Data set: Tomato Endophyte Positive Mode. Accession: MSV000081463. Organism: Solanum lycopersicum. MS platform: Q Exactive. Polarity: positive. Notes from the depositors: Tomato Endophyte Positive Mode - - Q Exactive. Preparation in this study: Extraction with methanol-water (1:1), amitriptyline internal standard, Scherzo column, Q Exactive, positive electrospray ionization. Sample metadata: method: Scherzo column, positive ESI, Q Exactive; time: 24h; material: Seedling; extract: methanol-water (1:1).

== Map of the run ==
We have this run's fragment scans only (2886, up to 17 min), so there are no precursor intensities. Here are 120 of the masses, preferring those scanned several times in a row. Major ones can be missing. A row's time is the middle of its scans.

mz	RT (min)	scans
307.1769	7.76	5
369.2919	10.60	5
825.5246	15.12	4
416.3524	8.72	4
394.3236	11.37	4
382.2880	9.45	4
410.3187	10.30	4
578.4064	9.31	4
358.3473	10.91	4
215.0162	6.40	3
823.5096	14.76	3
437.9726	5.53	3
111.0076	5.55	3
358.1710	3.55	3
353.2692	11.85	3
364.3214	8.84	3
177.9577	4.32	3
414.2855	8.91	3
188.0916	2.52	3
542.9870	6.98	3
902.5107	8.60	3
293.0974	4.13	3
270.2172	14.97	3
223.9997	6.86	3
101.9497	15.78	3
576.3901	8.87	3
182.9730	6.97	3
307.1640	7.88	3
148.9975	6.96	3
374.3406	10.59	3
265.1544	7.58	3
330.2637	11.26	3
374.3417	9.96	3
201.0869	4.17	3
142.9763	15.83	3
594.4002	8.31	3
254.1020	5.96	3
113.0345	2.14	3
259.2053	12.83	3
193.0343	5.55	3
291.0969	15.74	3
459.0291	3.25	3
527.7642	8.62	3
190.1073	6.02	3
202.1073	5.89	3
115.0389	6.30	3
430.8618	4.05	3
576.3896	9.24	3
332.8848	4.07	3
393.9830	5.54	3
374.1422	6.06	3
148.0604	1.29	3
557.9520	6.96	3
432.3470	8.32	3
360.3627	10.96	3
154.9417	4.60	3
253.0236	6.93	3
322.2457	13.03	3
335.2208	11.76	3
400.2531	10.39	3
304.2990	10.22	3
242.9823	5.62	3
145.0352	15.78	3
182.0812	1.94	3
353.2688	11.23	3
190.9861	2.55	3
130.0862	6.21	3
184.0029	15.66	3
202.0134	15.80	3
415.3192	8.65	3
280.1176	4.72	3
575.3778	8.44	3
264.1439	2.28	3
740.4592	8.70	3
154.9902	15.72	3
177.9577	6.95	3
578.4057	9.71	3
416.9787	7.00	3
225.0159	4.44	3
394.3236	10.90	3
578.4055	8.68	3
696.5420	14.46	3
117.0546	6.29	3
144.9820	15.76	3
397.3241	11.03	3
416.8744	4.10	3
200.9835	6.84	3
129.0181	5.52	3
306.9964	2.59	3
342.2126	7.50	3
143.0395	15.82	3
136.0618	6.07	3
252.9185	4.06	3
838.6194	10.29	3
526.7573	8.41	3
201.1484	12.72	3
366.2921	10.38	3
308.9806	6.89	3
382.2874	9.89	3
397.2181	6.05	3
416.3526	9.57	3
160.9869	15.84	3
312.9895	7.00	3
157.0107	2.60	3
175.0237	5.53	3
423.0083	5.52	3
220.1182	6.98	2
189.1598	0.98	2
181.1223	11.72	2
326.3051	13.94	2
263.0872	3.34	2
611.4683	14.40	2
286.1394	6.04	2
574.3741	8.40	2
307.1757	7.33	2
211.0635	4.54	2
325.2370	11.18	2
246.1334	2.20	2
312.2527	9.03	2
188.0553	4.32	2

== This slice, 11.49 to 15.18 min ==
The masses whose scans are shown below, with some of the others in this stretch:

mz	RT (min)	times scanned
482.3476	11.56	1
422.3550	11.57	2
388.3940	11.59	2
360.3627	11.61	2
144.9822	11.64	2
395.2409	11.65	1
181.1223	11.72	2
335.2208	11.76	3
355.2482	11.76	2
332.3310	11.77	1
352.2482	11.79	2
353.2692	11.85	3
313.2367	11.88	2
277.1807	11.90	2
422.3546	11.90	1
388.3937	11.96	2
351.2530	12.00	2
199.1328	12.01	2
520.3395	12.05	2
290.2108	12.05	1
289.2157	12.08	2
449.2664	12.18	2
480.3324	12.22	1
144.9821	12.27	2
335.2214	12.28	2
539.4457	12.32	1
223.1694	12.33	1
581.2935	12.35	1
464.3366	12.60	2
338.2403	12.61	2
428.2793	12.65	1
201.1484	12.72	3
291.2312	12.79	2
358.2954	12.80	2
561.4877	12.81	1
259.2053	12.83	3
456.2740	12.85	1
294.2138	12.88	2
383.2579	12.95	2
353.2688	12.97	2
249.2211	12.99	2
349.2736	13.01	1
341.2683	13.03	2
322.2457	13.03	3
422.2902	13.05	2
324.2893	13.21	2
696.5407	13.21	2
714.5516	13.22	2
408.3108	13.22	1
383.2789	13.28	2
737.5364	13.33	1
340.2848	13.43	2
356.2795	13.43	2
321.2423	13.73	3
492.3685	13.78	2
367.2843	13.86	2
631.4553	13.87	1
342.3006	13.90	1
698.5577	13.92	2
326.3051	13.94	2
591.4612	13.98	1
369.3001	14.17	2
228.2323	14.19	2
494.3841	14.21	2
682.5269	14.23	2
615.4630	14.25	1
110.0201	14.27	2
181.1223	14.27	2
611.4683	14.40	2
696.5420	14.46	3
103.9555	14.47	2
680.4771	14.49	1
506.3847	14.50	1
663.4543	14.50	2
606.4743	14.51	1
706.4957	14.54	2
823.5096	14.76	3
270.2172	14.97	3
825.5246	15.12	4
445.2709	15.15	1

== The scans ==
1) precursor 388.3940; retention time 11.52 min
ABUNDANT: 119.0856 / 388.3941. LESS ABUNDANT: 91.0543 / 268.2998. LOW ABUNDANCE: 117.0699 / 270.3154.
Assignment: The ion is C27H50N+. Likely class: Benzene and substituted derivatives.
Assigned peaks:
388.3941: C27H50N+ (precursor)
268.2998: C18H38N+
119.0856: C9H11+
91.0543: C7H7+

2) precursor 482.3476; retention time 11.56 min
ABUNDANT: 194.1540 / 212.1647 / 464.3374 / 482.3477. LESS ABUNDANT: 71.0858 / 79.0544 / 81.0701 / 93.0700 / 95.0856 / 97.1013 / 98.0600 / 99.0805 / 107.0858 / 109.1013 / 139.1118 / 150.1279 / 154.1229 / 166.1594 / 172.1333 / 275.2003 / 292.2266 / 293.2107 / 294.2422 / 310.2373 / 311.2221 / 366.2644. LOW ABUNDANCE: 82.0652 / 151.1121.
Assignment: Best formula C27H47NO6 as [M+H]+; not identified further.
Assigned peaks:
482.3477: C27H48NO6+ (precursor)
464.3374: C27H46NO5+ (loss of H2O)
366.2644: C21H36NO4+
311.2221: C18H31O4+
310.2373: C18H32NO3+
294.2422: C18H32NO2+
293.2107: C18H29O3+
292.2266: C18H30NO2+
275.2003: C18H27O2+
212.1647: C12H22NO2+
194.1540: C12H20NO+
172.1333: C9H18NO2+
166.1594: C11H20N+
154.1229: C9H16NO+
151.1121: C10H15O+
150.1279: C10H16N+
139.1118: C9H15O+
109.1013: C8H13+
107.0858: C8H11+
99.0805: C6H11O+
98.0600: C5H8NO+
97.1013: C7H13+
95.0856: C7H11+
93.0700: C7H9+
82.0652: C5H8N+
81.0701: C6H9+
79.0544: C6H7+
71.0858: C5H11+

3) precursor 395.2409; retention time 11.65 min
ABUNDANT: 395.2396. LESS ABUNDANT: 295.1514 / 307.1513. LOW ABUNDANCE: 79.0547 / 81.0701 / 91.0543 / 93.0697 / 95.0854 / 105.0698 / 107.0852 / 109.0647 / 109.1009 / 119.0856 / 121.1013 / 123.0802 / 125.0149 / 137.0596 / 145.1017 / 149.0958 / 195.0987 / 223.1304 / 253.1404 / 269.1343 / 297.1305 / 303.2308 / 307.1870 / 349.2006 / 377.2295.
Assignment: Likely formula C20H36O6 ([M+Na]+, ion C20H36NaO6+).
Assigned peaks:
395.2396: C20H36NaO6+ (precursor)
377.2295: C20H34NaO5+ (loss of H2O)
307.1513: C15H24NaO5+ (loss of C5H12O)
297.1305: C13H22NaO6+ (loss of C7H14)
295.1514: C14H24NaO5+
253.1404: C12H22NaO4+
223.1304: C11H20NaO3+
195.0987: C9H16NaO3+
149.0958: C10H13O+
145.1017: C11H13+
137.0596: C8H9O2+
123.0802: C8H11O+
121.1013: C9H13+
119.0856: C9H11+
109.1009: C8H13+
109.0647: C7H9O+
107.0852: C8H11+
95.0854: C7H11+
93.0697: C7H9+
91.0543: C7H7+
81.0701: C6H9+
79.0547: C6H7+

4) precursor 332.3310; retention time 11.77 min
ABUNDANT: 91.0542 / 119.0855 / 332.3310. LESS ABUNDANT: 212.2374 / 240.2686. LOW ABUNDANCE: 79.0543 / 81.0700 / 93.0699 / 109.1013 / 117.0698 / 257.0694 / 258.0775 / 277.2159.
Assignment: Tentative composition C23H42N+.
Assigned peaks:
332.3310: C23H42N+ (precursor)
240.2686: C16H34N+ (loss of C7H8)
212.2374: C14H30N+
119.0855: C9H11+
117.0698: C9H9+
91.0542: C7H7+
Ranked candidates for C23H42N [M]+:
dodecyl-[(4-ethylphenyl)methyl]-dimethylazanium, CCCCCCCCCCCC[N+](C)(C)Cc1ccc(CC)cc1: 27%
Benzyl-dimethyl-tetradecylammonium, CCCCCCCCCCCCCC[N+](C)(C)Cc1ccccc1: 8%
dodecyl-dimethyl-(1-phenylpropan-2-yl)azanium, CCCCCCCCCCCC[N+](C)(C)C(C)Cc1ccccc1: 6%
other: 59%

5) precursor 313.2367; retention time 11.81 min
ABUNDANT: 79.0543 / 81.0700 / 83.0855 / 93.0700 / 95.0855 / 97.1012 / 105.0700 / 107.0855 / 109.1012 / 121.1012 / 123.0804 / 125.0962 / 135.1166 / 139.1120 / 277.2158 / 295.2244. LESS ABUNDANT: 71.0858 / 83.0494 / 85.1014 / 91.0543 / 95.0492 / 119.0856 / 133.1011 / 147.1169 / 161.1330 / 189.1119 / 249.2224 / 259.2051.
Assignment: The ion is C18H33O4+.
Assigned peaks:
277.2158: C18H29O2+ (loss of 2 H2O)
259.2051: C18H27O+ (loss of 3 H2O)
249.2224: C17H29O+ (loss of CH2O2 + H2O)
189.1119: C9H17O4+
161.1330: C12H17+
147.1169: C11H15+
139.1120: C9H15O+
135.1166: C10H15+
133.1011: C10H13+
125.0962: C8H13O+
123.0804: C8H11O+
121.1012: C9H13+
119.0856: C9H11+
109.1012: C8H13+
107.0855: C8H11+
105.0700: C8H9+
97.1012: C7H13+
95.0855: C7H11+
95.0492: C6H7O+
93.0700: C7H9+
91.0543: C7H7+
85.1014: C6H13+
83.0855: C6H11+
83.0494: C5H7O+
81.0700: C6H9+
79.0543: C6H7+
71.0858: C5H11+

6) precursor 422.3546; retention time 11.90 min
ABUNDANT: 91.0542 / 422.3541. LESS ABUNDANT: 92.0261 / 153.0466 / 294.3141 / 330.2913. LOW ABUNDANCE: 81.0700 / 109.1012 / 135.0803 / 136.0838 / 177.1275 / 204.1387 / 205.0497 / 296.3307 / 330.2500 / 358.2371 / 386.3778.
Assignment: The ion is C27H49ClN+.
Assigned peaks:
422.3541: C27H49ClN+ (precursor)
330.2913: C20H41ClN+ (loss of C7H8)
153.0466: C9H10Cl+
92.0261: C3H7ClN+
91.0542: C7H7+

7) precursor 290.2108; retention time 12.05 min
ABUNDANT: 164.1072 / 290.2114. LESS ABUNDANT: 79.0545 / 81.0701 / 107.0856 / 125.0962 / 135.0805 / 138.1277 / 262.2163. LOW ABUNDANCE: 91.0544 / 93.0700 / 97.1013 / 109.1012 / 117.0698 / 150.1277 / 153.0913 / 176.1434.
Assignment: The ion is C18H28NO2+.
Assigned peaks:
290.2114: C18H28NO2+ (precursor)
262.2163: C17H28NO+ (loss of CO)
164.1072: C10H14NO+
138.1277: C9H16N+
135.0805: C9H11O+
125.0962: C8H13O+
107.0856: C8H11+
97.1013: C7H13+
93.0700: C7H9+
81.0701: C6H9+
79.0545: C6H7+

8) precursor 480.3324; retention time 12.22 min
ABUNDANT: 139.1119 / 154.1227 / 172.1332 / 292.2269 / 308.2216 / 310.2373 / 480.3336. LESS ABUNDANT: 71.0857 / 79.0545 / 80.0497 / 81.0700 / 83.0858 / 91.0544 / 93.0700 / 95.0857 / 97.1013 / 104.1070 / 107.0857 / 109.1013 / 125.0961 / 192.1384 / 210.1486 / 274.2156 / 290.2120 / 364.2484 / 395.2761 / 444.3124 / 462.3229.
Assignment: Tentative composition C27H46NO6+.
Assigned peaks:
480.3336: C27H46NO6+ (precursor)
462.3229: C27H44NO5+ (loss of H2O)
444.3124: C27H42NO4+ (loss of 2 H2O)
364.2484: C21H34NO4+
310.2373: C18H32NO3+
308.2216: C18H30NO3+
292.2269: C18H30NO2+
290.2120: C18H28NO2+
274.2156: C18H28NO+
210.1486: C12H20NO2+
192.1384: C12H18NO+
172.1332: C9H18NO2+
154.1227: C9H16NO+
139.1119: C9H15O+
125.0961: C8H13O+
109.1013: C8H13+
107.0857: C8H11+
104.1070: C5H14NO+
97.1013: C7H13+
95.0857: C7H11+
93.0700: C7H9+
91.0544: C7H7+
83.0858: C6H11+
81.0700: C6H9+
80.0497: C5H6N+
79.0545: C6H7+
71.0857: C5H11+

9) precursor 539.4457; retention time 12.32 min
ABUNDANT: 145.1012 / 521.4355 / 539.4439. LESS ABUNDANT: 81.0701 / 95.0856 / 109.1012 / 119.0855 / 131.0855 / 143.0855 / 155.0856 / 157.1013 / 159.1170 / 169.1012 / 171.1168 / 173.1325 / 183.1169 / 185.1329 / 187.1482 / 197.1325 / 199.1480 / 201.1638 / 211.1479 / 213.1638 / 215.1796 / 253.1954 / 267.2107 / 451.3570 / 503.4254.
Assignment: Tentative composition C36H59O3+.
Assigned peaks:
539.4439: C36H59O3+ (precursor)
521.4355: C36H57O2+ (loss of H2O)
503.4254: C36H55O+ (loss of 2 H2O)
451.3570: C31H47O2+ (loss of C5H12O)
267.2107: C20H27+
253.1954: C19H25+
215.1796: C16H23+
213.1638: C16H21+
211.1479: C16H19+
201.1638: C15H21+
199.1480: C15H19+
197.1325: C15H17+
187.1482: C14H19+
185.1329: C14H17+
183.1169: C14H15+
173.1325: C13H17+
171.1168: C13H15+
169.1012: C13H13+
159.1170: C12H15+
157.1013: C12H13+
155.0856: C12H11+
145.1012: C11H13+
143.0855: C11H11+
131.0855: C10H11+
119.0855: C9H11+
109.1012: C8H13+
95.0856: C7H11+
81.0701: C6H9+

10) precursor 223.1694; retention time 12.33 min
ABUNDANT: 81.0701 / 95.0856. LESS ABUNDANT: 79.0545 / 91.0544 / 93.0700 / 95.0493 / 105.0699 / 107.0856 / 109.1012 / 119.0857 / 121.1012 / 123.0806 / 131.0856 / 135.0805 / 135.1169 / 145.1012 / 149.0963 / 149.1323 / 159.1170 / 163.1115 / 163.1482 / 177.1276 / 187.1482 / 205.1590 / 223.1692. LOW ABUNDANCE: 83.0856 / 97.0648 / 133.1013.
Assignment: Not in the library, but it fragments like FA 20:3 offset by -84.0939 = -C6H12. Ion C14H23O2+, neutral C14H22O2. Reads as C6H12 fewer (shorter chain). The formula is firmer than the structure.
Assigned peaks:
223.1692: C14H23O2+ (precursor)
205.1590: C14H21O+ (loss of H2O)
187.1482: C14H19+ (loss of 2 H2O)
177.1276: C12H17O+ (loss of C2H6O)
163.1482: C12H19+ (loss of C2H4O2)
163.1115: C11H15O+ (loss of C3H8O)
159.1170: C12H15+
149.1323: C11H17+ (loss of C3H6O2)
149.0963: C10H13O+ (loss of C4H10O)
145.1012: C11H13+
135.1169: C10H15+ (loss of C4H8O2)
133.1013: C10H13+ (loss of C4H10O2)
123.0806: C8H11O+
121.1012: C9H13+
119.0857: C9H11+
109.1012: C8H13+
107.0856: C8H11+
105.0699: C8H9+
97.0648: C6H9O+
95.0856: C7H11+
95.0493: C6H7O+
93.0700: C7H9+
91.0544: C7H7+
83.0856: C6H11+
81.0701: C6H9+
79.0545: C6H7+

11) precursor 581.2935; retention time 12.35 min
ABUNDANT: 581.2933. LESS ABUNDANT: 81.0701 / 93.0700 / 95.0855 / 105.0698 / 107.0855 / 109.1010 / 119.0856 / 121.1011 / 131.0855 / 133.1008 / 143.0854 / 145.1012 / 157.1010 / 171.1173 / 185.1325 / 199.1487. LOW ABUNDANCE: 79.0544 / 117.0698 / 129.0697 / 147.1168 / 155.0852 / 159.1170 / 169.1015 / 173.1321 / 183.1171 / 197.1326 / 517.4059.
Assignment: By mass alone: 173.1321 C13H17+, 171.1173 C13H15+, 169.1015 C13H13+, 159.1170 C12H15+, 157.1010 C12H13+, 155.0852 C12H11+, 147.1168 C11H15+, 145.1012 C11H13+, 143.0854 C11H11+, 133.1008 C10H13+, 131.0855 C10H11+, 129.0697 C10H9+, 121.1011 C9H13+, 119.0856 C9H11+, 117.0698 C9H9+, 109.1010 C8H13+, 107.0855 C8H11+, 105.0698 C8H9+, 95.0855 C7H11+, 93.0700 C7H9+, 81.0701 C6H9+, 79.0544 C6H7+. Tentative formulas, best first: C30H45O11+ 0.23. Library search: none.

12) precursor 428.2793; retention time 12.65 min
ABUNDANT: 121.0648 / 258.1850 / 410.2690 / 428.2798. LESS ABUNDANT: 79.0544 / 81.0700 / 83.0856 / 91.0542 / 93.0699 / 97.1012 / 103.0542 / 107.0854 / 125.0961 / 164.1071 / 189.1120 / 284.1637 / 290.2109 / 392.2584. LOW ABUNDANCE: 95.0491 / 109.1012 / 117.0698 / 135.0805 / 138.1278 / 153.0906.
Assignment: The ion is C26H38NO4+.
Assigned peaks:
428.2798: C26H38NO4+ (precursor)
410.2690: C26H36NO3+ (loss of H2O)
392.2584: C26H34NO2+ (loss of 2 H2O)
290.2109: C18H28NO2+
284.1637: C18H22NO2+
258.1850: C17H24NO+
189.1120: C9H17O4+
164.1071: C10H14NO+
138.1278: C9H16N+
125.0961: C8H13O+
121.0648: C8H9O+
107.0854: C8H11+
103.0542: C8H7+
97.1012: C7H13+
95.0491: C6H7O+
93.0699: C7H9+
91.0542: C7H7+
83.0856: C6H11+
81.0700: C6H9+
79.0544: C6H7+

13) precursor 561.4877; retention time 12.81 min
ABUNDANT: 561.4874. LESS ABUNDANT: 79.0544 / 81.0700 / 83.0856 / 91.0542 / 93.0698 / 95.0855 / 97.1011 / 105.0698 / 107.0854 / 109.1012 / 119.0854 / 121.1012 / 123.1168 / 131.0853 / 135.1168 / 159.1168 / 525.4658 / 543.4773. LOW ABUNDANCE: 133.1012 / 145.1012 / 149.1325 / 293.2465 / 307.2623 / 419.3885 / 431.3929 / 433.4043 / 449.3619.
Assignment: The ion is C36H65O4+. Likely class: Fatty Acyls.
Assigned peaks:
561.4874: C36H65O4+ (precursor)
543.4773: C36H63O3+ (loss of H2O)
525.4658: C36H61O2+ (loss of 2 H2O)
449.3619: C28H49O4+
433.4043: C29H53O2+
419.3885: C28H51O2+
307.2623: C20H35O2+
293.2465: C19H33O2+
159.1168: C12H15+
149.1325: C11H17+
145.1012: C11H13+
135.1168: C10H15+
133.1012: C10H13+
131.0853: C10H11+
123.1168: C9H15+
121.1012: C9H13+
119.0854: C9H11+
109.1012: C8H13+
107.0854: C8H11+
105.0698: C8H9+
97.1011: C7H13+
95.0855: C7H11+
93.0698: C7H9+
91.0542: C7H7+
83.0856: C6H11+
81.0700: C6H9+
79.0544: C6H7+

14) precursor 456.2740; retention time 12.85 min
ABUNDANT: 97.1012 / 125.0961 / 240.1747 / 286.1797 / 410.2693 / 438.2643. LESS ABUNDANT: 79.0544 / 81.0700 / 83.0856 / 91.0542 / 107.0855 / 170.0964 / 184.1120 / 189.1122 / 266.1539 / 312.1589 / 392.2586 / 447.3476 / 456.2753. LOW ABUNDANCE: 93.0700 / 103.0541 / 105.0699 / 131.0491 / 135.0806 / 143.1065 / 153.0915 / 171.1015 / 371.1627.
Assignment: The ion is C27H38NO5+.
Assigned peaks:
456.2753: C27H38NO5+ (precursor)
438.2643: C27H36NO4+ (loss of H2O)
410.2693: C26H36NO3+ (loss of CH2O2)
392.2586: C26H34NO2+ (loss of CH2O2 + H2O)
312.1589: C19H22NO3+
286.1797: C18H24NO2+
266.1539: C18H20NO+
240.1747: C17H22N+
189.1122: C9H17O4+
184.1120: C13H14N+
170.0964: C12H12N+
135.0806: C9H11O+
125.0961: C8H13O+
107.0855: C8H11+
105.0699: C8H9+
97.1012: C7H13+
93.0700: C7H9+
91.0542: C7H7+
83.0856: C6H11+
81.0700: C6H9+
79.0544: C6H7+

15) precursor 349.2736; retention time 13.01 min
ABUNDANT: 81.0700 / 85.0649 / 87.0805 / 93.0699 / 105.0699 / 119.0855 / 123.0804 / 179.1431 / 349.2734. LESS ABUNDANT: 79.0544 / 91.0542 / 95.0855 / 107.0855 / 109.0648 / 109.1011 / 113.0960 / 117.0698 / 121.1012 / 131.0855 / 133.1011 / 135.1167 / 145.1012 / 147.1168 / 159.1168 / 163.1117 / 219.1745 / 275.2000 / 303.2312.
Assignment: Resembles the [M+H]+ spectrum of FA 18:4 ethyl ester (m/z 305.2475); the precursor differs by +C2H4O. Likely C22H36O3, observed as [M+H]+. The formula is firmer than the structure.
Assigned peaks:
349.2734: C22H37O3+ (precursor)
303.2312: C20H31O2+ (loss of C2H6O)
219.1745: C15H23O+
179.1431: C12H19O+
163.1117: C11H15O+
159.1168: C12H15+
147.1168: C11H15+
145.1012: C11H13+
135.1167: C10H15+
133.1011: C10H13+
131.0855: C10H11+
123.0804: C8H11O+
121.1012: C9H13+
119.0855: C9H11+
117.0698: C9H9+
113.0960: C7H13O+
109.1011: C8H13+
107.0855: C8H11+
105.0699: C8H9+
95.0855: C7H11+
93.0699: C7H9+
91.0542: C7H7+
85.0649: C5H9O+
81.0700: C6H9+
79.0544: C6H7+

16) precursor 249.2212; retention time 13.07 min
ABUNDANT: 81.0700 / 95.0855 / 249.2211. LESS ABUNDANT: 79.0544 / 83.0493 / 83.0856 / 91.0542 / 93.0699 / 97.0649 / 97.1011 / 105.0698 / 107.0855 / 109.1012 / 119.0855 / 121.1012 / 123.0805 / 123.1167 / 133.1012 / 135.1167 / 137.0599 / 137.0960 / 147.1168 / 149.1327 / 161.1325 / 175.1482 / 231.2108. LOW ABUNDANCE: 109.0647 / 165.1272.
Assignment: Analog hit: FA 16:1 | [M+H-H2O]+ | delta +12.0000 | +C. Ion formula C17H29O+. Treat the relationship as a lead only.
Assigned peaks:
249.2211: C17H29O+ (precursor)
231.2108: C17H27+ (loss of H2O)
175.1482: C13H19+ (loss of C4H10O)
165.1272: C11H17O+ (loss of C6H12)
161.1325: C12H17+ (loss of C5H12O)
149.1327: C11H17+
147.1168: C11H15+
137.0960: C9H13O+
135.1167: C10H15+
133.1012: C10H13+
123.1167: C9H15+
123.0805: C8H11O+
121.1012: C9H13+
119.0855: C9H11+
109.1012: C8H13+
109.0647: C7H9O+
107.0855: C8H11+
105.0698: C8H9+
97.1011: C7H13+
97.0649: C6H9O+
95.0855: C7H11+
93.0699: C7H9+
91.0542: C7H7+
83.0856: C6H11+
83.0493: C5H7O+
81.0700: C6H9+
79.0544: C6H7+

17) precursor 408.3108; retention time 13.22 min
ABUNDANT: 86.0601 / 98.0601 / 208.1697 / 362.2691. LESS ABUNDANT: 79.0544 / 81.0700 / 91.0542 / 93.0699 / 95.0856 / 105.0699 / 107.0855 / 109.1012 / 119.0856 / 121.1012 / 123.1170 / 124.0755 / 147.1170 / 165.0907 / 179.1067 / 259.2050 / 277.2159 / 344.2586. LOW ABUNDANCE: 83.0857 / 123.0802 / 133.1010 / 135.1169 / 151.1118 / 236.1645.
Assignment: The ion is C24H42NO4+.
Assigned peaks:
362.2691: C22H36NO3+ (loss of C2H6O)
344.2586: C22H34NO2+
277.2159: C18H29O2+
259.2050: C18H27O+
236.1645: C14H22NO2+
208.1697: C13H22NO+
179.1067: C11H15O2+
165.0907: C10H13O2+
151.1118: C10H15O+
147.1170: C11H15+
135.1169: C10H15+
133.1010: C10H13+
124.0755: C7H10NO+
123.1170: C9H15+
123.0802: C8H11O+
121.1012: C9H13+
119.0856: C9H11+
109.1012: C8H13+
107.0855: C8H11+
105.0699: C8H9+
98.0601: C5H8NO+
95.0856: C7H11+
93.0699: C7H9+
91.0542: C7H7+
86.0601: C4H8NO+
83.0857: C6H11+
81.0700: C6H9+
79.0544: C6H7+

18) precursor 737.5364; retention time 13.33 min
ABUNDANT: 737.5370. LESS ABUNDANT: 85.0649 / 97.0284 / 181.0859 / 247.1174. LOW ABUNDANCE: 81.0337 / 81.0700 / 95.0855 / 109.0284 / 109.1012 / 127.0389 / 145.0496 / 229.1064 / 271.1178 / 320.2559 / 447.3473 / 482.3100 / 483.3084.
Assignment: By mass alone: 127.0389 C6H7O3+, 97.0284 C5H5O2+, 95.0855 C7H11+, 85.0649 C5H9O+, 81.0337 C5H5O+. Tentative formulas, best first: C46H73O7+ 0.24. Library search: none.

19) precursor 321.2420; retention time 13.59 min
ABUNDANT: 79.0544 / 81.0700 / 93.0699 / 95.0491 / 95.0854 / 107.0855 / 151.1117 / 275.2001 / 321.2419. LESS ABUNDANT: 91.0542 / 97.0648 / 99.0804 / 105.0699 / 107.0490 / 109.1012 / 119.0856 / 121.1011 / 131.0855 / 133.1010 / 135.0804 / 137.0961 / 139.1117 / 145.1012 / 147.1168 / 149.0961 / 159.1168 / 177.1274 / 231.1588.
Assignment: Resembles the [M+H]+ spectrum of 8-[3-oxo-2-[(E)-pent-2-enyl]cyclopenten-1-yl]octanoic acid (CCC=CCC1=C(CCCCCCCC(=O)O)CCC1=O, m/z 293.2111); the precursor differs by +C2H4. So [M+H]+ of C20H32O3. Treat the relationship as a lead only.
Assigned peaks:
321.2419: C20H33O3+ (precursor)
275.2001: C18H27O2+ (loss of C2H6O)
177.1274: C12H17O+
159.1168: C12H15+
151.1117: C10H15O+
149.0961: C10H13O+
147.1168: C11H15+
145.1012: C11H13+
137.0961: C9H13O+
135.0804: C9H11O+
133.1010: C10H13+
131.0855: C10H11+
121.1011: C9H13+
119.0856: C9H11+
109.1012: C8H13+
107.0855: C8H11+
107.0490: C7H7O+
105.0699: C8H9+
97.0648: C6H9O+
95.0854: C7H11+
95.0491: C6H7O+
93.0699: C7H9+
91.0542: C7H7+
81.0700: C6H9+
79.0544: C6H7+

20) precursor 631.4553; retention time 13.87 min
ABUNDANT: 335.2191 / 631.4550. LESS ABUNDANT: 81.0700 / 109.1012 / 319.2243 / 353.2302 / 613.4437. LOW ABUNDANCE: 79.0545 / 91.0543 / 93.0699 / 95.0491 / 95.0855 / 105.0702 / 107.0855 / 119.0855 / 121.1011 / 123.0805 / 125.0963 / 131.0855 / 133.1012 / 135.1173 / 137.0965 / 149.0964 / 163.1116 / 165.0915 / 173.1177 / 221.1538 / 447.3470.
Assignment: Likely formula C36H64O7 ([M+Na]+, ion C36H64NaO7+).
Assigned peaks:
631.4550: C36H64NaO7+ (precursor)
613.4437: C36H62NaO6+ (loss of H2O)
447.3470: C28H47O4+
353.2302: C18H34NaO5+
335.2191: C18H32NaO4+
319.2243: C18H32NaO3+
221.1538: C14H21O2+
173.1177: C9H17O3+
165.0915: C10H13O2+
163.1116: C11H15O+
149.0964: C10H13O+
137.0965: C9H13O+
135.1173: C10H15+
133.1012: C10H13+
131.0855: C10H11+
125.0963: C8H13O+
123.0805: C8H11O+
121.1011: C9H13+
119.0855: C9H11+
109.1012: C8H13+
107.0855: C8H11+
105.0702: C8H9+
95.0855: C7H11+
95.0491: C6H7O+
93.0699: C7H9+
91.0543: C7H7+
81.0700: C6H9+
79.0545: C6H7+

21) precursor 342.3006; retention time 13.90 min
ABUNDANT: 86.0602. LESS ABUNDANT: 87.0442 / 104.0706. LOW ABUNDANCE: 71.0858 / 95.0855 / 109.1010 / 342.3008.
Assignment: C20H39NO3, seen as [M+H]+. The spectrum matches GABA-C16:0, CCCCCCCCCCCCCCCC(=O)NCCCC(=O)O (MSI level 2). Could also be N-Stearoylglycine.
Assigned peaks:
342.3008: C20H40NO3+ (precursor)
109.1010: C8H13+
104.0706: C4H10NO2+
95.0855: C7H11+
87.0442: C4H7O2+
86.0602: C4H8NO+
71.0858: C5H11+

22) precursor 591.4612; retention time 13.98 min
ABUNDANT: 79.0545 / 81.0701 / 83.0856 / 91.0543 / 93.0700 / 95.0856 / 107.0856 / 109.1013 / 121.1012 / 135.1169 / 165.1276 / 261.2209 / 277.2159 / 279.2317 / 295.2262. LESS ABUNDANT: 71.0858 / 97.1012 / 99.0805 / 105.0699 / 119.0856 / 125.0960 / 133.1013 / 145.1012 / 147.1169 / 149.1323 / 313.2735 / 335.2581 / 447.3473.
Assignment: The ion is C36H63O6+.
Assigned peaks:
447.3473: C28H47O4+
335.2581: C21H35O3+
313.2735: C19H37O3+
295.2262: C18H31O3+
279.2317: C18H31O2+
277.2159: C18H29O2+
261.2209: C18H29O+
165.1276: C11H17O+
149.1323: C11H17+
147.1169: C11H15+
145.1012: C11H13+
135.1169: C10H15+
133.1013: C10H13+
125.0960: C8H13O+
121.1012: C9H13+
119.0856: C9H11+
109.1013: C8H13+
107.0856: C8H11+
105.0699: C8H9+
99.0805: C6H11O+
97.1012: C7H13+
95.0856: C7H11+
93.0700: C7H9+
91.0543: C7H7+
83.0856: C6H11+
81.0701: C6H9+
79.0545: C6H7+
71.0858: C5H11+

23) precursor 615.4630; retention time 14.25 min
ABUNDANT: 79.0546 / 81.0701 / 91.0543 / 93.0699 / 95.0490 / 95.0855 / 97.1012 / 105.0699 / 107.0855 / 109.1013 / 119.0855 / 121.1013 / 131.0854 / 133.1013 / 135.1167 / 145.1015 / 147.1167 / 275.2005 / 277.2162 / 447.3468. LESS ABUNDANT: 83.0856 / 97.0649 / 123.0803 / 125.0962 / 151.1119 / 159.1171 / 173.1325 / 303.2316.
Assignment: Formula C38H62O6 ([M+H]+), rings plus double bonds: 8. No structure assigned.
Assigned peaks:
447.3468: C28H47O4+
303.2316: C20H31O2+
277.2162: C18H29O2+
275.2005: C18H27O2+
173.1325: C13H17+
159.1171: C12H15+
151.1119: C10H15O+
147.1167: C11H15+
145.1015: C11H13+
135.1167: C10H15+
133.1013: C10H13+
131.0854: C10H11+
125.0962: C8H13O+
123.0803: C8H11O+
121.1013: C9H13+
119.0855: C9H11+
109.1013: C8H13+
107.0855: C8H11+
105.0699: C8H9+
97.1012: C7H13+
97.0649: C6H9O+
95.0855: C7H11+
95.0490: C6H7O+
93.0699: C7H9+
91.0543: C7H7+
83.0856: C6H11+
81.0701: C6H9+
79.0546: C6H7+

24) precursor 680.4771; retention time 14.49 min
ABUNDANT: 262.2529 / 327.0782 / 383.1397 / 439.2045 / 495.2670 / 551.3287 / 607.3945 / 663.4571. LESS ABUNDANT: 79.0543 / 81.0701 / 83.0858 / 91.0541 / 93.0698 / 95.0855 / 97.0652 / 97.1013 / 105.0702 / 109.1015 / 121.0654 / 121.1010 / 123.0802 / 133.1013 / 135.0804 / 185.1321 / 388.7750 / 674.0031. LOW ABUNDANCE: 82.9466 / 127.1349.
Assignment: The ion is C42H67NO4P+. Likely class: Organic phosphoric acids and derivatives.
Assigned peaks:
663.4571: C42H64O4P+ (loss of NH3)
551.3287: C34H48O4P+
495.2670: C30H40O4P+
439.2045: C26H32O4P+
383.1397: C22H24O4P+
327.0782: C18H16O4P+
262.2529: C18H32N+
185.1321: C14H17+
135.0804: C9H11O+
133.1013: C10H13+
123.0802: C8H11O+
121.1010: C9H13+
121.0654: C8H9O+
109.1015: C8H13+
105.0702: C8H9+
97.1013: C7H13+
97.0652: C6H9O+
95.0855: C7H11+
93.0698: C7H9+
91.0541: C7H7+
83.0858: C6H11+
81.0701: C6H9+
79.0543: C6H7+

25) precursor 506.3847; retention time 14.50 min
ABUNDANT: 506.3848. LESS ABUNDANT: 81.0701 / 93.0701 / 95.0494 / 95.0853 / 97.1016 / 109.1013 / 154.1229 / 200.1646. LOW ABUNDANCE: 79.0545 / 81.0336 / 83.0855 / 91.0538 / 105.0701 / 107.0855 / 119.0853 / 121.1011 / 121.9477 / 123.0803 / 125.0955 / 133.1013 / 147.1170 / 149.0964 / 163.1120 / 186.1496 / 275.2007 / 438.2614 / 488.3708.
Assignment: The ion is C30H52NO5+.
Assigned peaks:
506.3848: C30H52NO5+ (precursor)
275.2007: C18H27O2+
200.1646: C11H22NO2+
186.1496: C10H20NO2+
163.1120: C11H15O+
154.1229: C9H16NO+
149.0964: C10H13O+
147.1170: C11H15+
133.1013: C10H13+
125.0955: C8H13O+
123.0803: C8H11O+
121.1011: C9H13+
119.0853: C9H11+
109.1013: C8H13+
107.0855: C8H11+
105.0701: C8H9+
97.1016: C7H13+
95.0853: C7H11+
95.0494: C6H7O+
93.0701: C7H9+
91.0538: C7H7+
83.0855: C6H11+
81.0701: C6H9+
81.0336: C5H5O+
79.0545: C6H7+

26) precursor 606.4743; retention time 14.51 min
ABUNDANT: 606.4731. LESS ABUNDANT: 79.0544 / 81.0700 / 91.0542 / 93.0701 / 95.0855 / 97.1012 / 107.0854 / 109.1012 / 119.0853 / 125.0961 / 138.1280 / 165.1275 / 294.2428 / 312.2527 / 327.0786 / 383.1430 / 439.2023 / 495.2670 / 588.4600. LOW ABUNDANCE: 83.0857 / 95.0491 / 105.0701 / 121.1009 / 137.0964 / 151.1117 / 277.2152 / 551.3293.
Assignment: By mass alone: 165.1275 C11H17O+, 151.1117 C10H15O+, 138.1280 C9H16N+, 137.0964 C9H13O+, 125.0961 C8H13O+, 121.1009 C9H13+, 119.0853 C9H11+, 109.1012 C8H13+, 107.0854 C8H11+, 105.0701 C8H9+, 97.1012 C7H13+, 95.0855 C7H11+, 95.0491 C6H7O+, 93.0701 C7H9+, 91.0542 C7H7+, 83.0857 C6H11+, 81.0700 C6H9+, 79.0544 C6H7+. No formula scored well. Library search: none.

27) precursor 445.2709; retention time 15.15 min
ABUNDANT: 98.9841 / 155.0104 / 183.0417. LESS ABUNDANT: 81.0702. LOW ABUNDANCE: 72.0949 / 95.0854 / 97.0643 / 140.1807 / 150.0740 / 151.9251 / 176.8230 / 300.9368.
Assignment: Tentative composition C23H42O6P+. This ion alone may not settle the call.
Assigned peaks:
183.0417: C5H12O5P+
155.0104: C3H8O5P+
98.9841: H4O4P+
95.0854: C7H11+
81.0702: C6H9+

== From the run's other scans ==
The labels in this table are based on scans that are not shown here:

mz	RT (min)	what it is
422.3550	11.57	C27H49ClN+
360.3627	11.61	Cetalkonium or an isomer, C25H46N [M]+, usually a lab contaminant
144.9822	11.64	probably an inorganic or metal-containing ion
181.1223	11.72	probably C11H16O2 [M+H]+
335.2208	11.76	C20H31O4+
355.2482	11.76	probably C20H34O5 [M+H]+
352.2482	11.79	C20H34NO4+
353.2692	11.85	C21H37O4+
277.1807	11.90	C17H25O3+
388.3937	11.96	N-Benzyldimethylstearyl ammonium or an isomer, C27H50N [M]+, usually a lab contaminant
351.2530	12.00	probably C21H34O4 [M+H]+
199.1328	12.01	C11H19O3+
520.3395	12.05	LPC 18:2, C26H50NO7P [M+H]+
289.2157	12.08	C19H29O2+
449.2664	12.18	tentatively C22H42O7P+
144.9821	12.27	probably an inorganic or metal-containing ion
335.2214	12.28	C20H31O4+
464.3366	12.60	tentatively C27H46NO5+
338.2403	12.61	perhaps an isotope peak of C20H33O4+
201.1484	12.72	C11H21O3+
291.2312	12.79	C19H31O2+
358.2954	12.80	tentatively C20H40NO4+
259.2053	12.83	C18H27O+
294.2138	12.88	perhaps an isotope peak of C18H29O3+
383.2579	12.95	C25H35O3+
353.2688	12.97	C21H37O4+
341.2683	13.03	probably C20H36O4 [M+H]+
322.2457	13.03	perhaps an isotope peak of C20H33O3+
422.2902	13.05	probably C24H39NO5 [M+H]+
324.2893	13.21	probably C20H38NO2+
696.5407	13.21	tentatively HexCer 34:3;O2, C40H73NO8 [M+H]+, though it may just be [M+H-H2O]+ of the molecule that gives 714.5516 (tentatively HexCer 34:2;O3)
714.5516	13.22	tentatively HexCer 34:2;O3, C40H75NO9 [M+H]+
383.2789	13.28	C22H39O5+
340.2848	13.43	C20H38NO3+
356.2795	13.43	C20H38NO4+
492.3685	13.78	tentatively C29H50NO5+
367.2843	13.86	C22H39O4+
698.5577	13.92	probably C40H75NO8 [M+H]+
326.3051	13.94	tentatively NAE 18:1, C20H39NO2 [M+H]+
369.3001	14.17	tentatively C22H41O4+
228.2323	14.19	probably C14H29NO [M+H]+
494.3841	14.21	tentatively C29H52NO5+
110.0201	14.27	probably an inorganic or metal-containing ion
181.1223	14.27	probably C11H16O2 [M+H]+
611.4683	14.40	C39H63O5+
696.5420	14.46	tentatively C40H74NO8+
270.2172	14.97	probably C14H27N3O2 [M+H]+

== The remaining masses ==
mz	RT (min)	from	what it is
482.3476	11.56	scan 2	probably C27H47NO6 [M+H]+
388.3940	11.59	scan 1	C27H50N+
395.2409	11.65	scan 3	probably C20H36O6 [M+Na]+
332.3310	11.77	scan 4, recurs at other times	tentatively C23H42N+ (perhaps background, or a peak's tail)
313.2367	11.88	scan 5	C18H33O4+
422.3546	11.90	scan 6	C27H49ClN+
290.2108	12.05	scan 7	C18H28NO2+
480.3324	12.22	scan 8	tentatively C27H46NO6+
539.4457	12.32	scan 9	tentatively C36H59O3+
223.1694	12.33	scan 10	C14H23O2+
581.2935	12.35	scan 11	not assigned
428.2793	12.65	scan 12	C26H38NO4+
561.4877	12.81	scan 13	C36H65O4+
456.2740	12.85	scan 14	C27H38NO5+
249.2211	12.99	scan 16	C17H29O+
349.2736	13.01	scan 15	probably C22H36O3 [M+H]+
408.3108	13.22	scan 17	C24H42NO4+
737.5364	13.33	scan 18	not assigned
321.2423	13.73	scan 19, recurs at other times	probably C20H32O3 [M+H]+ (perhaps background, or a peak's tail)
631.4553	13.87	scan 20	probably C36H64O7 [M+Na]+
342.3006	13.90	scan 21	putatively GABA-C16:0 or an isomer, C20H39NO3 [M+H]+
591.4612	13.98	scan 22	C36H63O6+
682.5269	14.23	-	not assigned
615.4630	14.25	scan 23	probably C38H62O6 [M+H]+
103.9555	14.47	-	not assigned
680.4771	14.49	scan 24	C42H67NO4P+
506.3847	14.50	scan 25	C30H52NO5+
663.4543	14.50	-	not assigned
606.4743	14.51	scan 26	not assigned
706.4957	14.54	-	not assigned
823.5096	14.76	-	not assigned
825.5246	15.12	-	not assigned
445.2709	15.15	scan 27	tentatively C23H42O6P+